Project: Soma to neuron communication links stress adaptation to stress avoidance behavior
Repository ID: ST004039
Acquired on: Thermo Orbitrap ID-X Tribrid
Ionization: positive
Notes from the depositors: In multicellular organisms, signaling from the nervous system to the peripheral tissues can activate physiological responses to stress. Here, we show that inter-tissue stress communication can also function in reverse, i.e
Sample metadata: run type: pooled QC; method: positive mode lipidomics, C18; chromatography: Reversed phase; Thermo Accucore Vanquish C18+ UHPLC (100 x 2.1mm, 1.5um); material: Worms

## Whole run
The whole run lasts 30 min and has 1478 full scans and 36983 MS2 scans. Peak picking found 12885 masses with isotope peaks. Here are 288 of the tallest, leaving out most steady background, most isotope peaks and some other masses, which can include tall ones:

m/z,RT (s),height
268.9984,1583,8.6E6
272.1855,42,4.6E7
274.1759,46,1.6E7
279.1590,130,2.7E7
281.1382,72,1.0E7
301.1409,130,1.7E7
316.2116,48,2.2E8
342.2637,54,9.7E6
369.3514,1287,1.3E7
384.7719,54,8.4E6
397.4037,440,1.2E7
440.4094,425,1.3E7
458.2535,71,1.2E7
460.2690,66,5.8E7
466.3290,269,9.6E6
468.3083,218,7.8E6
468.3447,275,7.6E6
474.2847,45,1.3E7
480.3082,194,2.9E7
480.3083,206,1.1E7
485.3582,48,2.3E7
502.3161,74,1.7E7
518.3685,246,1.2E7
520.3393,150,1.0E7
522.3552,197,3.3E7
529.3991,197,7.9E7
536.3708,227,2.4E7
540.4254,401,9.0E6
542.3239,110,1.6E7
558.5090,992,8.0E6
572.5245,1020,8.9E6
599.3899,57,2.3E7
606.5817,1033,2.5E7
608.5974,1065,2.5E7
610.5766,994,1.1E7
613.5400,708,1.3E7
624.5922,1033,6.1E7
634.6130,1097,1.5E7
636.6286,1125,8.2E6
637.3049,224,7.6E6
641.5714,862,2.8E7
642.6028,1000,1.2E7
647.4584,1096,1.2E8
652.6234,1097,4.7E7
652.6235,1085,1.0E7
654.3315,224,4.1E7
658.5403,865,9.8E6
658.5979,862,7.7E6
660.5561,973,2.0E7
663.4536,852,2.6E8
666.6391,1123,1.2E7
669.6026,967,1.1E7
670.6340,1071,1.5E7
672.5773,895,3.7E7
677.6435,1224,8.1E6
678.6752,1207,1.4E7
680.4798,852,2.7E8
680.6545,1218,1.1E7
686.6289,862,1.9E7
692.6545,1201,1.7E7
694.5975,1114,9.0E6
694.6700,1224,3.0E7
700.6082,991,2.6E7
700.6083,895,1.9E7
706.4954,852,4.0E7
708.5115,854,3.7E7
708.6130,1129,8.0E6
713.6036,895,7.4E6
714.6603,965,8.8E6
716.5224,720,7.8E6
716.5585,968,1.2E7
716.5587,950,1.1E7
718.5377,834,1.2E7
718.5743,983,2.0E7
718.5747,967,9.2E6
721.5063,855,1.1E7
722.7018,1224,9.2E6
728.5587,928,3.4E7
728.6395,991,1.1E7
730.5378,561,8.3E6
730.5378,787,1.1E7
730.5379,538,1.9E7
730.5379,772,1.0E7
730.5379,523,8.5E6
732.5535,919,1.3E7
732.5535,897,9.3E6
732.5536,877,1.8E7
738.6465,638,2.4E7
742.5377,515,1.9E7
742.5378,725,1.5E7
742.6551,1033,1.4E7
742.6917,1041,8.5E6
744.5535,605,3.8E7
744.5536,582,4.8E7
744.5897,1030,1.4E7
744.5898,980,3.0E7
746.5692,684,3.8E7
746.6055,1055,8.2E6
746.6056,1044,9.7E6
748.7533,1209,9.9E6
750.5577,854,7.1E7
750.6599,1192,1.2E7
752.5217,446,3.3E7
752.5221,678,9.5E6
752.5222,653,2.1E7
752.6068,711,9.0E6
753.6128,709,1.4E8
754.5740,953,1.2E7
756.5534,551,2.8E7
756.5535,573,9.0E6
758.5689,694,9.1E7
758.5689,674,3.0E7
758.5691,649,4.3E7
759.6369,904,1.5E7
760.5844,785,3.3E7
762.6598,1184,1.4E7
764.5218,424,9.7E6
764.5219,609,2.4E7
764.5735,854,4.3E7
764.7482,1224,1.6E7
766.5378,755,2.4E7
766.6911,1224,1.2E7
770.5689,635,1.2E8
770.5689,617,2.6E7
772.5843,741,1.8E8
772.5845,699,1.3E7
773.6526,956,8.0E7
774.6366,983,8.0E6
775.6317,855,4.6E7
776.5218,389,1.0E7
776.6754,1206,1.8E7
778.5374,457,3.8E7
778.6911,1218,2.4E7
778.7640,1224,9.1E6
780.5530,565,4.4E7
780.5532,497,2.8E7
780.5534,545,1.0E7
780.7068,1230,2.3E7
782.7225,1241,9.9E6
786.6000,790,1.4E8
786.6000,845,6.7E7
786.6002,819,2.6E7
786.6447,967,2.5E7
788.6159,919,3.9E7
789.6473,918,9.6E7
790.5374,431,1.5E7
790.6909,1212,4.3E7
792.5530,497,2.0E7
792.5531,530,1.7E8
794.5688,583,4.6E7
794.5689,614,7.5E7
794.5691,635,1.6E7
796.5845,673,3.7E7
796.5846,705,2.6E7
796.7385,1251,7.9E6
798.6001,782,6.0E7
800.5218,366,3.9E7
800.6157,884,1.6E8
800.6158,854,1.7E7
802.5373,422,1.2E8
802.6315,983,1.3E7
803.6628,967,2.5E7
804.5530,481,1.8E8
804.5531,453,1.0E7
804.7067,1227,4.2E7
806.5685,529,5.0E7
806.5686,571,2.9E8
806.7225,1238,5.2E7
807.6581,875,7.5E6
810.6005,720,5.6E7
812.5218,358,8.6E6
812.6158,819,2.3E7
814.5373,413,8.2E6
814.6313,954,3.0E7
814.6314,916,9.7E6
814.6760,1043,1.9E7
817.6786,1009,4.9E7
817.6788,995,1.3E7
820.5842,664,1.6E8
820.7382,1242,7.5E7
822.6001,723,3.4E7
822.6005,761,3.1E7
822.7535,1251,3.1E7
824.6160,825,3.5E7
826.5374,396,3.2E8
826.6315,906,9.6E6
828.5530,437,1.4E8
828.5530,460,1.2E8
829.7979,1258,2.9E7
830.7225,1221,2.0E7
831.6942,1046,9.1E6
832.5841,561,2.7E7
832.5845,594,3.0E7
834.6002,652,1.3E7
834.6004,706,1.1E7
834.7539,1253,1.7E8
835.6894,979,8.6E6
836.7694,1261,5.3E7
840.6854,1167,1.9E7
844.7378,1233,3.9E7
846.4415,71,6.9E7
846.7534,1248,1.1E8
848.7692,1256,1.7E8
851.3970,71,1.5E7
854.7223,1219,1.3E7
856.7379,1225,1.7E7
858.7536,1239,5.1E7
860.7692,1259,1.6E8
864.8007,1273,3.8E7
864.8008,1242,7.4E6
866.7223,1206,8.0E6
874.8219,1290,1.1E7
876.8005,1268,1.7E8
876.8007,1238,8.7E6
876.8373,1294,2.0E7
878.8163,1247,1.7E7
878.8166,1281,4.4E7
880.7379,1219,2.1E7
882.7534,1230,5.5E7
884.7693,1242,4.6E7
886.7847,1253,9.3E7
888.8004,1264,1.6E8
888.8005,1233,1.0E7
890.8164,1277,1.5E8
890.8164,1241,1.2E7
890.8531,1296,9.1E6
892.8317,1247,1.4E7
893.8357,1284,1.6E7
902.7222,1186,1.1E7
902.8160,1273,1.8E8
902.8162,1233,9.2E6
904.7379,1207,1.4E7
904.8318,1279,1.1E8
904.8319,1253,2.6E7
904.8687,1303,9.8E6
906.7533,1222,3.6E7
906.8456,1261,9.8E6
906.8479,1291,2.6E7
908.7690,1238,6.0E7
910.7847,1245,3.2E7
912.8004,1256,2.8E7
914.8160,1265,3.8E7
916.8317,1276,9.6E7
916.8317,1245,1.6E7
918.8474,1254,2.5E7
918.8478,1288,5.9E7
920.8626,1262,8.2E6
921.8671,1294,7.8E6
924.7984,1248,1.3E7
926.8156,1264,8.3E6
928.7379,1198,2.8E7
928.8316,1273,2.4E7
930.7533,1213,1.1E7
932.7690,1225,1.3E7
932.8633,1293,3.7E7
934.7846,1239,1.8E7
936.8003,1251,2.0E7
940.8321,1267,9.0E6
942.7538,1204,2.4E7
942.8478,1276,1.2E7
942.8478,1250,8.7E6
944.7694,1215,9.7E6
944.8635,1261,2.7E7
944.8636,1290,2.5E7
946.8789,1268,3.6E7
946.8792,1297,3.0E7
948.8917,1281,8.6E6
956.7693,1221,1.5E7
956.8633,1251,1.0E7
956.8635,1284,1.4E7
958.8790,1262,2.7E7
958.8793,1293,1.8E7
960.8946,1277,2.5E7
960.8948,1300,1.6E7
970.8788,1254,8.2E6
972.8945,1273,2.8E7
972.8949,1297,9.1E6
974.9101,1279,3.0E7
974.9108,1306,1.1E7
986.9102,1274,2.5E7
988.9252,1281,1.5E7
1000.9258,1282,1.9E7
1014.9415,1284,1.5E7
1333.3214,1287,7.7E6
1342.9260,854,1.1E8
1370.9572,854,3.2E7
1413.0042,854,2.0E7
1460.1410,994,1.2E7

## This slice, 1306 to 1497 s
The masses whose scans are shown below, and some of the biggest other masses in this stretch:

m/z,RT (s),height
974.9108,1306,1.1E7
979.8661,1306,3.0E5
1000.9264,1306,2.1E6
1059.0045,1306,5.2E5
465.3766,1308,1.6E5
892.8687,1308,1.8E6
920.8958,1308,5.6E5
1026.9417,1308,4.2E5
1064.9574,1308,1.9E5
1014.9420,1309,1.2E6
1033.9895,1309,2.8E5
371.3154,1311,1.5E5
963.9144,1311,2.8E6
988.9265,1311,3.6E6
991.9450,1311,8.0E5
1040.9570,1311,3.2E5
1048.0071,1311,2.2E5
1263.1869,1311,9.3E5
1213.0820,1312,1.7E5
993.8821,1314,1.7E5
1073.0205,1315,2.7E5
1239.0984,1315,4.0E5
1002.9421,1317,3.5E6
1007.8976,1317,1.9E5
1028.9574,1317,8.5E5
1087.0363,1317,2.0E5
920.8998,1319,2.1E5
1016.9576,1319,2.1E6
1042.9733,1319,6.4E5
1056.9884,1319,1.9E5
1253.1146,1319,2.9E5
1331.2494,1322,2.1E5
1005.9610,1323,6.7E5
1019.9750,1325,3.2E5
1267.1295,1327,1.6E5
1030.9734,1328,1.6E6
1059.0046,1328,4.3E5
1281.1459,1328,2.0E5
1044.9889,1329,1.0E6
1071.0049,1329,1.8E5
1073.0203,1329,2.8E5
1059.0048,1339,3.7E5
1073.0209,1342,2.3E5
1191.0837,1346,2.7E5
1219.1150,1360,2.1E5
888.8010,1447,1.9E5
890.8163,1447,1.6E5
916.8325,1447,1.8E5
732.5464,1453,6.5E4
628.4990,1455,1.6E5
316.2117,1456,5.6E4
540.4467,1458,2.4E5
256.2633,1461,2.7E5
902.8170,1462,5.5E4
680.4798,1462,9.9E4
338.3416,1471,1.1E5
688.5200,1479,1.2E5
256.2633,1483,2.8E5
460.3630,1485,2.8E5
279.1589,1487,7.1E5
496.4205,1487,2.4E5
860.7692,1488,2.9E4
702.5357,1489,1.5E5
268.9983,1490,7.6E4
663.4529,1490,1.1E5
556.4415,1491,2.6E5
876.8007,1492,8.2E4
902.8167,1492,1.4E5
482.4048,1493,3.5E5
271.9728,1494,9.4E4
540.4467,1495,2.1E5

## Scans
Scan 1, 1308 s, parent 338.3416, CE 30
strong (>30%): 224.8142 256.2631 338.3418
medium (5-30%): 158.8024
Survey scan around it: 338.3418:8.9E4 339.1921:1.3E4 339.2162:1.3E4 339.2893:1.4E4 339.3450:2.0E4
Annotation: Tentative composition C22H44NO+.

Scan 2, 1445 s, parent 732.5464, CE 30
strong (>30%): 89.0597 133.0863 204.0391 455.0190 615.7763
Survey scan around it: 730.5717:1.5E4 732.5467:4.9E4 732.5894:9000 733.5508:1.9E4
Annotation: C36H78NO13+; most likely C36H74O13 as [M+NH4]+. No structure assigned.
Annotated peaks:
  133.0863 C6H13O3+
  89.0597 C4H9O2+
Candidates for C36H74O13 [M+NH4]+, with the chance of each:
  CCCCCCCCCCCCOCCOCCOCCOCCOCCOCCOCCOCCOCCOCCOCCOCCO: 26%
  none of these: 74%

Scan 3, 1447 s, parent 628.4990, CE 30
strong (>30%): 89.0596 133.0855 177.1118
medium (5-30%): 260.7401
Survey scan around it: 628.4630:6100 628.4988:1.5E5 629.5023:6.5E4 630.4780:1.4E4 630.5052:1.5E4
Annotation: Tentatively CCCCCCCCCCCCCCOCCOCCOCCOCCOCCOCCOCCOCCOCCO or a related isomer (C32H66O10, [M+NH4]+).
Annotated peaks:
  177.1118 C8H17O4+
  133.0855 C6H13O3+
  89.0596 C4H9O2+

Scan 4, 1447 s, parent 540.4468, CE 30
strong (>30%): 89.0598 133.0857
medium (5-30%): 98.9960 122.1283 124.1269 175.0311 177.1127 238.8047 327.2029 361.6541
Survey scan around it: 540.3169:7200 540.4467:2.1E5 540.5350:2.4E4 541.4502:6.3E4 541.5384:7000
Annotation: Tentative composition C28H62NO8+. The call may need more than this one scan.
Candidates for C28H58O8 [M+NH4]+, with the chance of each:
  CCCCCCCCCCCCCCOCCOCCOCCOCCOCCOCCOCCO: 38%
  none of these: 62%

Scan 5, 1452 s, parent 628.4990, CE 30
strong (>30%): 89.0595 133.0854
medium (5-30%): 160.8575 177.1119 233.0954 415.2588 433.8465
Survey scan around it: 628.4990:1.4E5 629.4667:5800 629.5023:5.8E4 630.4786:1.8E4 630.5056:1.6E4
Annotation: Tentatively CCCCCCCCCCCCCCOCCOCCOCCOCCOCCOCCOCCOCCOCCO or a related isomer (C32H66O10, [M+NH4]+).
Annotated peaks:
  177.1119 C8H17O4+
  133.0854 C6H13O3+
  89.0595 C4H9O2+

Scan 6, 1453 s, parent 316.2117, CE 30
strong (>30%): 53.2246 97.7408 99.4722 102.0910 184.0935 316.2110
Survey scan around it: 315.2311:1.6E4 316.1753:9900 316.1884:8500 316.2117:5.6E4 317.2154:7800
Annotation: Tentative composition C16H30NO5+. A better scan would help confirm this. Much of the strong signal is not assigned to this ion.

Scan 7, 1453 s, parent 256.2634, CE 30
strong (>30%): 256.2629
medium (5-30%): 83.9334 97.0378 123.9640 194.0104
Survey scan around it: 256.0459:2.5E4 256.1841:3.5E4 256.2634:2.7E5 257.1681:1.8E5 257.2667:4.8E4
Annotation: Tentative composition C16H34NO+. A better scan would help confirm this.

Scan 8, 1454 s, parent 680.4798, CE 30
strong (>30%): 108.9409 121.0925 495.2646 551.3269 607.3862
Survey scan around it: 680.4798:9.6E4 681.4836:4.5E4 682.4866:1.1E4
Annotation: [M+NH4]+ of C42H63O4P; probably Tris(2,4-di-tert-butylphenyl)phosphate, CC(C)(C)c1ccc(OP(=O)(Oc2ccc(C(C)(C)C)cc2C(C)(C)C)Oc2ccc(C(C)(C)C)cc2C(C)(C)C)c(C(C)(C)C)c1 or a near isomer.
Annotated peaks:
  551.3269 C34H48O4P+
  495.2646 C30H40O4P+
Candidates for C42H63O4P [M+NH4]+, with the chance of each:
  Tris(2,4-di-tert-butylphenyl)phosphate, CC(C)(C)c1ccc(OP(=O)(Oc2ccc(C(C)(C)C)cc2C(C)(C)C)Oc2ccc(C(C)(C)C)cc2C(C)(C)C)c(C(C)(C)C)c1: 38%
  tris(2,5-ditert-butylphenyl) phosphate, CC(C)(C)c1ccc(C(C)(C)C)c(OP(=O)(Oc2cc(C(C)(C)C)ccc2C(C)(C)C)Oc2cc(C(C)(C)C)ccc2C(C)(C)C)c1: 4%
  none of these: 58%

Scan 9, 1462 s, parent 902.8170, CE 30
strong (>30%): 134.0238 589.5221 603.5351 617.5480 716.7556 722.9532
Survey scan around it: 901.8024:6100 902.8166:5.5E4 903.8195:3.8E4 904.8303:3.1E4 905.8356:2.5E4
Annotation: Ion formula C57H108NO6+; adduct and structure open.
Annotated peaks:
  617.5480 C40H73O4+
  603.5351 C39H71O4+

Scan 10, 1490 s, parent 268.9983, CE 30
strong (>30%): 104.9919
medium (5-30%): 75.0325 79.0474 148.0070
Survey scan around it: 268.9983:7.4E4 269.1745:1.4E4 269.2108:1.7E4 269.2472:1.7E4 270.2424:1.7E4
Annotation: Probably not a sample metabolite as such: salt cluster ion, C6H9O6Na4+. A better scan would help confirm this.

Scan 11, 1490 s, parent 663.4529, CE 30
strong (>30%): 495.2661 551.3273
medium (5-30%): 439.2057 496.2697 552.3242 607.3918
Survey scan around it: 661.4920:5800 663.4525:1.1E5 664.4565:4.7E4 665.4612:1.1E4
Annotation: [M+H]+ of C42H63O4P, probably Tris(2,4-di-tert-butylphenyl)phosphate, CC(C)(C)c1ccc(OP(=O)(Oc2ccc(C(C)(C)C)cc2C(C)(C)C)Oc2ccc(C(C)(C)C)cc2C(C)(C)C)c(C(C)(C)C)c1.
Annotated peaks:
  551.3273 C34H48O4P+
  495.2661 C30H40O4P+
Candidates for C42H63O4P [M+H]+, with the chance of each:
  Tris(2,4-di-tert-butylphenyl)phosphate, CC(C)(C)c1ccc(OP(=O)(Oc2ccc(C(C)(C)C)cc2C(C)(C)C)Oc2ccc(C(C)(C)C)cc2C(C)(C)C)c(C(C)(C)C)c1: 83%
  none of these: 17%

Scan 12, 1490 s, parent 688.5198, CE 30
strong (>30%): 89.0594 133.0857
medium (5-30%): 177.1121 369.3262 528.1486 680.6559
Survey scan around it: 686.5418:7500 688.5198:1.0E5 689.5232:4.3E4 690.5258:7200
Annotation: C34H74NO12+; most likely C34H70O12 as [M+NH4]+. No structure assigned.
Annotated peaks:
  177.1121 C8H17O4+
  133.0857 C6H13O3+
  89.0594 C4H9O2+
Candidates for C34H70O12 [M+NH4]+, with the chance of each:
  CCCCCCCCCCCCOCCOCCOCCOCCOCCOCCOCCOCCOCCOCCOCCO: 36%
  CCCCCCCCCCC(C)OCCOCCOCCOCCOCCOCCOCCOCCOCCOCCOCCO (in silico): 4%
  none of these: 60%

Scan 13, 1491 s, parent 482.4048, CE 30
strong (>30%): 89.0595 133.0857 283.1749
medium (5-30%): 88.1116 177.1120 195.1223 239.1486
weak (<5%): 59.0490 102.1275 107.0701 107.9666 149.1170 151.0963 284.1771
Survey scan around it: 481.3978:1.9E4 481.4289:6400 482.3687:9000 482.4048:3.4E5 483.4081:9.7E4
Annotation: C25H56NO7+; most likely C25H52O7 as [M+NH4]+. No structure assigned. Likely class: Organooxygen compounds.
Annotated peaks:
  283.1749 C12H27O7+
  239.1486 C10H23O6+
  195.1223 C8H19O5+
Candidates for C25H52O7 [M+NH4]+, with the chance of each:
  CCCCCCCCCCCCCOCCOCCOCCOCCOCCOCCO: 27%
  CCCCCCCCCCCC(C)OCCOCCOCCOCCOCCOCCO (in silico): 8%
  none of these: 65%

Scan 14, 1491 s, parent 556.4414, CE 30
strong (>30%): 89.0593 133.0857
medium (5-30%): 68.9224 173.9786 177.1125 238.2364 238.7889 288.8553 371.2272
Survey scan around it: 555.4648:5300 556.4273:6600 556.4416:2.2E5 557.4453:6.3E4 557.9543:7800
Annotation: [M+NH4]+ of C28H58O9; probably Octaethylene glycol monododecyl ether, CCCCCCCCCCCCOCCOCCOCCOCCOCCOCCOCCOCCO or a near isomer.
Annotated peaks:
  371.2272 C16H35O9+
  177.1125 C8H17O4+
  133.0857 C6H13O3+
  89.0593 C4H9O2+

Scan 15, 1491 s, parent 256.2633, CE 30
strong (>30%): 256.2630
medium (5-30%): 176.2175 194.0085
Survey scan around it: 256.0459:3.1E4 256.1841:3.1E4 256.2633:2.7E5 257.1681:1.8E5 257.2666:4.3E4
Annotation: Tentative composition C16H34NO+. May be an in-source fragment.

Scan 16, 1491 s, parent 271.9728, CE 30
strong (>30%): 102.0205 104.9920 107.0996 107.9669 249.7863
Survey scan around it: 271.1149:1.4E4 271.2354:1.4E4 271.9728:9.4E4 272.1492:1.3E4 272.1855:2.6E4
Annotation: Probably not a sample metabolite as such: salt cluster ion, C4H6NO7Na4+. A better scan would help confirm this.

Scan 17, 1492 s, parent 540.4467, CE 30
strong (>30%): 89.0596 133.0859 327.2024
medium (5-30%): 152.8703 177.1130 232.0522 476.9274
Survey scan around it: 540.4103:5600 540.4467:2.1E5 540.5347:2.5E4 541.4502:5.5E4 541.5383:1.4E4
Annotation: Tentatively CCCCCCCCCCCCCCOCCOCCOCCOCCOCCOCCOCCO or a related isomer (C28H58O8, [M+NH4]+).

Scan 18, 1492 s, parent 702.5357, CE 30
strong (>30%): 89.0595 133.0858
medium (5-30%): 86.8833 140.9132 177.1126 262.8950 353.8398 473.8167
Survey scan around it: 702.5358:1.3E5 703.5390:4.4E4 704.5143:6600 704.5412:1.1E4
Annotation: C35H76NO12+; most likely C35H72O12 as [M+NH4]+. No structure assigned. Likely class: Organooxygen compounds.
Annotated peaks:
  177.1126 C8H17O4+
  133.0858 C6H13O3+
  89.0595 C4H9O2+
Candidates for C35H72O12 [M+NH4]+, with the chance of each:
  CCCCCCCCCCCCCOCCOCCOCCOCCOCCOCCOCCOCCOCCOCCOCCO: 46%
  CC(C)CCCCCCCCCCOCCOCCOCCOCCOCCOCCOCCOCCOCCOCCOCCO: 4%
  none of these: 50%

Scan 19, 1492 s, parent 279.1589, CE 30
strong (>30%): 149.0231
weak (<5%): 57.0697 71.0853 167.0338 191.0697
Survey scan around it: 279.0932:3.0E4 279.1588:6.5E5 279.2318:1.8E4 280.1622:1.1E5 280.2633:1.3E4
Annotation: Tentatively MEHP, CCCCC(CC)COC(=O)c1ccccc1C(=O)O (C16H22O4, [M+H]+). Likely class: Benzene and substituted derivatives.
Annotated peaks:
  149.0231 C8H5O3+
Candidates for C16H22O4 [M+H]+, with the chance of each:
  MEHP, CCCCC(CC)COC(=O)c1ccccc1C(=O)O: 66%
  Octyl hydrogen phthalate, CCCCCCCCOC(=O)c1ccccc1C(=O)O: 4%
  none of these: 30%

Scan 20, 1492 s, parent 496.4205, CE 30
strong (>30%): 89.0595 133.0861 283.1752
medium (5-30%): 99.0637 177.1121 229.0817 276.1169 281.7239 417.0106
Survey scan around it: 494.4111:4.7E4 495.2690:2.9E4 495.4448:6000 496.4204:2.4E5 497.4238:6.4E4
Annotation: C26H58NO7+; most likely C26H54O7 as [M+NH4]+. No structure assigned.
Annotated peaks:
  283.1752 C12H27O7+

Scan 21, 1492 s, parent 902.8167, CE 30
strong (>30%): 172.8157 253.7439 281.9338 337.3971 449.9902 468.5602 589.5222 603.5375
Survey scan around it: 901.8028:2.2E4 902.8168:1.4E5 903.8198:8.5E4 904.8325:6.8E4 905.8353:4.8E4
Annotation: Tentative composition C57H108NO6+. Much of the strong signal is not assigned to this ion.

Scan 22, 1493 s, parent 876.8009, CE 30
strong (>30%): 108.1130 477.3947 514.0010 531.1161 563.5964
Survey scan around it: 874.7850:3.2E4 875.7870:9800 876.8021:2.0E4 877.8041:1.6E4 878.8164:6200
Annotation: Tentative composition C55H106NO6+. Much of the strong signal is not assigned to this ion.

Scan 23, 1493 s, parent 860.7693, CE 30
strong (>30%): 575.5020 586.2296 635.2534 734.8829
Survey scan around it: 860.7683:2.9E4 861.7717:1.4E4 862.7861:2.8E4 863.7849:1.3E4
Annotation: C54H102NO6+; most likely C54H98O6 as [M+NH4]+. No structure assigned. Much of the strong signal is not assigned to this ion.

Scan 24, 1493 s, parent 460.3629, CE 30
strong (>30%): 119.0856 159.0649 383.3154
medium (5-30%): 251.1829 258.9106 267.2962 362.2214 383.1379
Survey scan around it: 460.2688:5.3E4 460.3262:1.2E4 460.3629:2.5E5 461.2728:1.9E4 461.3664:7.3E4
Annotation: Tentative composition C25H50NO6+.
Annotated peaks:
  383.3154 C23H43O4+ (C2H7NO2 lost)
  159.0649 C7H11O4+
  119.0856 C9H11+

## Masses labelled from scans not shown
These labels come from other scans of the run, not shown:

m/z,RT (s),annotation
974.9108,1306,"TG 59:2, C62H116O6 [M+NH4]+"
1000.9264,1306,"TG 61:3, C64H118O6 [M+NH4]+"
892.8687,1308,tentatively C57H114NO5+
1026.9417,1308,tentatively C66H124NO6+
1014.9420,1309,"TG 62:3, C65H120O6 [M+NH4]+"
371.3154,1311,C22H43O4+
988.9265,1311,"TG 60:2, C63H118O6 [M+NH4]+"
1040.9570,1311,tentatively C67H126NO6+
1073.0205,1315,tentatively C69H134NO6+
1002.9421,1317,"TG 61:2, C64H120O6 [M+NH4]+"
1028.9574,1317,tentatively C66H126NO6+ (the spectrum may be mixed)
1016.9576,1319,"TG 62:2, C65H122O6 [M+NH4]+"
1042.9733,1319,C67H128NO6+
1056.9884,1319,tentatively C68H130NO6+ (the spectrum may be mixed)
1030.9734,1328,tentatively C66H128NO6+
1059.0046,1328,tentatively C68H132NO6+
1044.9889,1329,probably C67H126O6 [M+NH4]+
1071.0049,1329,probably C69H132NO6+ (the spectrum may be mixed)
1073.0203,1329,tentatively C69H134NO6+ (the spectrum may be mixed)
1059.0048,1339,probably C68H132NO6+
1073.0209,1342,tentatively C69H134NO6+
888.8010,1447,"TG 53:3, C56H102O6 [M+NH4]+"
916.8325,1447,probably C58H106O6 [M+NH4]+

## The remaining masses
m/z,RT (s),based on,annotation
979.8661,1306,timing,probably [M+Na]+ of the molecule that gives 974.9108 (TG 59:2)
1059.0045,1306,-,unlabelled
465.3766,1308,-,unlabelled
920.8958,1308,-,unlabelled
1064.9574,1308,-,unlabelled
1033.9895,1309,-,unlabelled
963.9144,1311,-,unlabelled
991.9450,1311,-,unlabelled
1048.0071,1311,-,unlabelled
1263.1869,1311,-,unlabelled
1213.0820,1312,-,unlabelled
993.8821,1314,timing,probably [M+Na]+ of the molecule that gives 988.9265 (TG 60:2)
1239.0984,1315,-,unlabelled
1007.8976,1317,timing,probably [M+Na]+ of the molecule that gives 1002.9421 (TG 61:2)
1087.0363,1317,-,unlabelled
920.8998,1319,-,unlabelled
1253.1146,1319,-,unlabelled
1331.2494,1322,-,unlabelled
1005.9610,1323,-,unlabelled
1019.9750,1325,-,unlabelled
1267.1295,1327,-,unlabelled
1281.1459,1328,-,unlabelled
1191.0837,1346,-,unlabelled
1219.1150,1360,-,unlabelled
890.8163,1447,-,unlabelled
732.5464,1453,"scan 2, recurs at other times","probably C36H74O13 [M+NH4]+ (perhaps background, or a peak's tail)"
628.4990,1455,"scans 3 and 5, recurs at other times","tentatively CCCCCCCCCCCCCCOCCOCCOCCOCCOCCOCCOCCOCCOCCO or an isomer, C32H66O10 [M+NH4]+, usually a lab contaminant (perhaps background, or a peak's tail)"
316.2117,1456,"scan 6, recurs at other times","tentatively C16H30NO5+ (the spectrum may be mixed) (perhaps background, or a peak's tail)"
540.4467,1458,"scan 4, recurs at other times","tentatively C28H62NO8+ (perhaps background, or a peak's tail)"
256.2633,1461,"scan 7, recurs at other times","tentatively C16H34NO+ (perhaps background, or a peak's tail)"
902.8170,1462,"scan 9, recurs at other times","C57H108NO6+ (perhaps background, or a peak's tail)"
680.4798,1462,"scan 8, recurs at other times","likely Tris(2,4-di-tert-butylphenyl)phosphate or an isomer, C42H63O4P [M+NH4]+, usually a lab contaminant (perhaps background, or a peak's tail)"
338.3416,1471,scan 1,tentatively C22H44NO+
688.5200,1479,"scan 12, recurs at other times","probably C34H70O12 [M+NH4]+ (perhaps background, or a peak's tail)"
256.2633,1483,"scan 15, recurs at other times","tentatively C16H34NO+ (perhaps background, or a peak's tail)"
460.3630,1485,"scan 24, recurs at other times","tentatively C25H50NO6+ (perhaps background, or a peak's tail)"
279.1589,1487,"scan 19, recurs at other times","tentatively MEHP, C16H22O4 [M+H]+, usually a lab contaminant (perhaps background, or a peak's tail)"
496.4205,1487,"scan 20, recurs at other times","probably C26H54O7 [M+NH4]+ (perhaps background, or a peak's tail)"
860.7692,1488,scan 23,probably C54H98O6 [M+NH4]+ (the spectrum may be mixed)
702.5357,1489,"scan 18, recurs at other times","probably C35H72O12 [M+NH4]+ (perhaps background, or a peak's tail)"
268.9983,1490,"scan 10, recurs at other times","probably a salt cluster ion (perhaps background, or a peak's tail)"
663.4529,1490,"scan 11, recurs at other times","likely Tris(2,4-di-tert-butylphenyl)phosphate, C42H63O4P [M+H]+, usually a lab contaminant (perhaps background, or a peak's tail)"
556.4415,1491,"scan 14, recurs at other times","likely Octaethylene glycol monododecyl ether or an isomer, C28H58O9 [M+NH4]+, usually a lab contaminant (perhaps background, or a peak's tail)"
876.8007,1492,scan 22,tentatively C55H106NO6+ (the spectrum may be mixed)
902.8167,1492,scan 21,tentatively C57H108NO6+ (the spectrum may be mixed)
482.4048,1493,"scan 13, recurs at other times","probably C25H52O7 [M+NH4]+ (perhaps background, or a peak's tail)"
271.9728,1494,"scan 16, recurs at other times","probably a salt cluster ion (perhaps background, or a peak's tail)"
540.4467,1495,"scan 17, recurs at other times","tentatively CCCCCCCCCCCCCCOCCOCCOCCOCCOCCOCCOCCO or an isomer, C28H58O8 [M+NH4]+, usually a lab contaminant (perhaps background, or a peak's tail)"

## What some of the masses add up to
- At 1306 s, 2 masses probably come from one molecule, TG 59:2 (C62H116O6): 974.9108 [M+NH4]+ and 979.8661 [M+Na]+.
- At 1311 s, 2 masses probably come from one molecule, TG 60:2 (C63H118O6): 988.9265 [M+NH4]+ and 993.8821 [M+Na]+.
- At 1317 s, 2 masses probably come from one molecule, TG 61:2 (C64H120O6): 1002.9421 [M+NH4]+ and 1007.8976 [M+Na]+.